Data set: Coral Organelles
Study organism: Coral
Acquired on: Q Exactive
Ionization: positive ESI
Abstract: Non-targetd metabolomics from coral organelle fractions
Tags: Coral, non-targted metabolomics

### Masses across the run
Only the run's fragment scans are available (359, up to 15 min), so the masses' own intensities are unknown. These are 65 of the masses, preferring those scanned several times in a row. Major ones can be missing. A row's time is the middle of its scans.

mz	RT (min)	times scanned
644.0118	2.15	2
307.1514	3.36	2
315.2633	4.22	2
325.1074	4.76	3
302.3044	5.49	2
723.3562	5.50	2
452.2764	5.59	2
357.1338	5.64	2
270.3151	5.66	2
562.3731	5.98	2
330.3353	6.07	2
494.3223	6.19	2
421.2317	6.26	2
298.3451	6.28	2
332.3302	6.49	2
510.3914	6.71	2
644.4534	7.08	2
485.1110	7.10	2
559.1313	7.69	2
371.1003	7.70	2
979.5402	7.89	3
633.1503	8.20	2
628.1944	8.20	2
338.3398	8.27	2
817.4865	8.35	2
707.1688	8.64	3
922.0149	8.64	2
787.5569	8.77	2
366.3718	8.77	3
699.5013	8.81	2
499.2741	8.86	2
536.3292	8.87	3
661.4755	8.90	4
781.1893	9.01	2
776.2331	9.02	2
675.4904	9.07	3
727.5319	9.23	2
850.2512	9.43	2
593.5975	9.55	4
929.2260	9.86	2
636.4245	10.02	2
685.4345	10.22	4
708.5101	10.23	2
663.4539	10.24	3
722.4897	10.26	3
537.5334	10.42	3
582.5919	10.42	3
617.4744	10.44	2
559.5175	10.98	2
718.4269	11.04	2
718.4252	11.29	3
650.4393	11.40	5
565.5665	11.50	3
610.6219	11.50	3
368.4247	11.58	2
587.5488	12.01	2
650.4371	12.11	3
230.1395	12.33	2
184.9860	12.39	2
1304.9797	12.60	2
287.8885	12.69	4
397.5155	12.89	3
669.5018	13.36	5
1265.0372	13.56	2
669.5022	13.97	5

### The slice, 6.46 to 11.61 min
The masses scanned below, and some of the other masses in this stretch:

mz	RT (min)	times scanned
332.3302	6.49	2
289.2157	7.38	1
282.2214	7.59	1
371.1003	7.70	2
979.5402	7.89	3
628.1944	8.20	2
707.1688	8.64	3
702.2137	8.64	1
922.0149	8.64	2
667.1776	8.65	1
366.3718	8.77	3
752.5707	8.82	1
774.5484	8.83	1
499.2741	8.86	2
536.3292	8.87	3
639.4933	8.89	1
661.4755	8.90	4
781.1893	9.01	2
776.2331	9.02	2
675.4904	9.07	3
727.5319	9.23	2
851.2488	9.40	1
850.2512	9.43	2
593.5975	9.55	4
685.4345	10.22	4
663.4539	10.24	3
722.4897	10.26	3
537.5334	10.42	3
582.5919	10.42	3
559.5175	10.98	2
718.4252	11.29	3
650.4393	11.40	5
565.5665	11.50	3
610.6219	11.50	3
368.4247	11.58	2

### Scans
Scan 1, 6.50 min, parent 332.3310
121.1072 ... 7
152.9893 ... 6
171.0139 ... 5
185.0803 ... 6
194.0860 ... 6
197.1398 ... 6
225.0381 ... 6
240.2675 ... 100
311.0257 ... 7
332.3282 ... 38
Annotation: The ion is C23H42N+. A better scan would help confirm this.

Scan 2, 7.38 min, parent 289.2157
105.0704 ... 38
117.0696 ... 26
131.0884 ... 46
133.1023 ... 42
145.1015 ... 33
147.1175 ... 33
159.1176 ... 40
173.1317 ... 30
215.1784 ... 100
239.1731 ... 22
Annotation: Tentative composition C19H29O2+.

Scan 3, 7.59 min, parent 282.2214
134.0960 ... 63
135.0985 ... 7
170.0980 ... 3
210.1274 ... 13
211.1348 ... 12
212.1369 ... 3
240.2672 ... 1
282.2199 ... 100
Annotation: Candidate ion formulas, none certain: C20H28N+ 0.75. The first would be C20H27N as [M+H]+. Under C20H28N+: assigned product ions: 210.1274 C15H16N+, 134.0960 C9H12N+.

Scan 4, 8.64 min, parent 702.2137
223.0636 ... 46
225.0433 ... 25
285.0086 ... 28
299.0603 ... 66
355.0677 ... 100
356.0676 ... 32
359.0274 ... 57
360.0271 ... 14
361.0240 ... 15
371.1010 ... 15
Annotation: Likely siloxane background ion.

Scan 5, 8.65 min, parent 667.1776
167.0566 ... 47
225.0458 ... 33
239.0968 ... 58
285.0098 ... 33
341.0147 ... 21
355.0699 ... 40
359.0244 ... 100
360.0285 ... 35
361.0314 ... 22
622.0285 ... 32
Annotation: Likely siloxane background ion.

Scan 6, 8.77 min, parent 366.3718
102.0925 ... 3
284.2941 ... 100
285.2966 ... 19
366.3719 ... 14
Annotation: Likely N-cyclohexyloctadecanamide, CCCCCCCCCCCCCCCCCC(=O)NC1CCCCC1 or a close isomer (C24H47NO, [M+H]+). Likely class: Fatty Acyls.
Assigned peaks: 284.2941 C18H38NO+ loss of C6H10 | 366.3719 C24H48NO+ (precursor)

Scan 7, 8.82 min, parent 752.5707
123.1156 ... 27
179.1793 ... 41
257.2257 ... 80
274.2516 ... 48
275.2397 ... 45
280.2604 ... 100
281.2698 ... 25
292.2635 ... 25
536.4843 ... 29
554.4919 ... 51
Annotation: Tentative composition C43H78NO9+. A better scan would help confirm this.

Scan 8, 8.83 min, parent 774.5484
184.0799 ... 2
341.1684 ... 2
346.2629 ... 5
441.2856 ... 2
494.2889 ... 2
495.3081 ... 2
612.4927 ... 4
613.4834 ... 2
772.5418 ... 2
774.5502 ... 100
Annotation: Tentative composition C43H77NNaO9+. A better scan would help confirm this.

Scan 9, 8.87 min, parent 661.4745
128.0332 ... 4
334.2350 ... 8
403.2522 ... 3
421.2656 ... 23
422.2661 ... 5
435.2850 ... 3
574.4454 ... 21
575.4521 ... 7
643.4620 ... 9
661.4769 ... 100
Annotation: Ion C36H66N2NaO7+, likely [M+Na]+ of C36H66N2O7; structure open.

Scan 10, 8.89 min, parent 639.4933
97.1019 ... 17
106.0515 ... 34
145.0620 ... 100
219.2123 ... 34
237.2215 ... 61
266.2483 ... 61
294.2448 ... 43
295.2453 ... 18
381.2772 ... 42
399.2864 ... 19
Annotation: Elutes with scan 9, and together they fit one molecule, C36H66N2O7, as [M+Na]+ there and [M+H]+ here. The ion is then C36H67N2O7+.

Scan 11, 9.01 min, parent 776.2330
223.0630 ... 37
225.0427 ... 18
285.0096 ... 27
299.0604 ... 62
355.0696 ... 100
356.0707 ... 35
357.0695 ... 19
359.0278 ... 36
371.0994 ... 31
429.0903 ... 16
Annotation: Likely siloxane background ion.

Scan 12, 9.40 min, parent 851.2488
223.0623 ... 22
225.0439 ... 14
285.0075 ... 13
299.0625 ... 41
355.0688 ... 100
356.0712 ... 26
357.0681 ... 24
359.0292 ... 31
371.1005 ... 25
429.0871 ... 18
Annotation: Likely siloxane background ion.

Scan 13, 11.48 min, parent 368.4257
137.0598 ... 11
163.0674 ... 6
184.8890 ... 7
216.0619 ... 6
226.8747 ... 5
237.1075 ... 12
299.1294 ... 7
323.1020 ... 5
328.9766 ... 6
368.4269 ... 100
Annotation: Tentative composition C25H54N+.

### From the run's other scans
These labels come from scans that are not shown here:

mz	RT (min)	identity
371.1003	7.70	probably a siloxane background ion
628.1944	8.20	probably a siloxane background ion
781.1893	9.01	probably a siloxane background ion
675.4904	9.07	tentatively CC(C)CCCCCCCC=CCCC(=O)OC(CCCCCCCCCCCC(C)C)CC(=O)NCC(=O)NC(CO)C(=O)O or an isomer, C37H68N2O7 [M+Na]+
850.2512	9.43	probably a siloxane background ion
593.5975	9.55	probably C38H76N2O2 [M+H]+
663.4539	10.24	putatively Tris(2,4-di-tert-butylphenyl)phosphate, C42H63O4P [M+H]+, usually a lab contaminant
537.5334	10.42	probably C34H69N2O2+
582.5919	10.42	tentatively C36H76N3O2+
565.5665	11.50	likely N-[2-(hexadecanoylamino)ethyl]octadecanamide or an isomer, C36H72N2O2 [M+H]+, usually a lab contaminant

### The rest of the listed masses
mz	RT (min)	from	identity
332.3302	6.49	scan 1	probably C23H42N+
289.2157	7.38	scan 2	tentatively C19H29O2+
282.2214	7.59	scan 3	unknown
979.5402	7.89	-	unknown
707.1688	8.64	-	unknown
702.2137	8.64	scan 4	probably a siloxane background ion
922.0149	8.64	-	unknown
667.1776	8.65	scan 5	probably a siloxane background ion
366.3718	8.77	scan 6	likely N-cyclohexyloctadecanamide or an isomer, C24H47NO [M+H]+, usually a lab contaminant
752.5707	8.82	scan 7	tentatively C43H78NO9+
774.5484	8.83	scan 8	tentatively C43H77NNaO9+
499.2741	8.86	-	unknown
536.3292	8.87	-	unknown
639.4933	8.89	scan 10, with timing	probably [M+H]+ of the molecule that gives 661.4755 (C36H66N2O7)
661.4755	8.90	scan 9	probably C36H66N2O7 [M+Na]+
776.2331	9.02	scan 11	probably a siloxane background ion
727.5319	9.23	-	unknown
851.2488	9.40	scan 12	probably a siloxane background ion
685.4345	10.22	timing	probably [M+Na]+ of the molecule that gives 663.4539 (putatively Tris(2,4-di-tert-butylphenyl)phosphate), usually a lab contaminant
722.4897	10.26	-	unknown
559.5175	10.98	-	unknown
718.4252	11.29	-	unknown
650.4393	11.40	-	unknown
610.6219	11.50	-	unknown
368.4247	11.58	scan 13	tentatively C25H54N+

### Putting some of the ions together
- At 8.90 min, 2 masses probably come from one molecule, C36H66N2O7: 661.4755 [M+Na]+ and 639.4933 [M+H]+.
- At 10.24 min, 2 masses probably come from one molecule, putatively Tris(2,4-di-tert-butylphenyl)phosphate (C42H63O4P), usually a lab contaminant: 663.4539 [M+H]+ and 685.4345 [M+Na]+.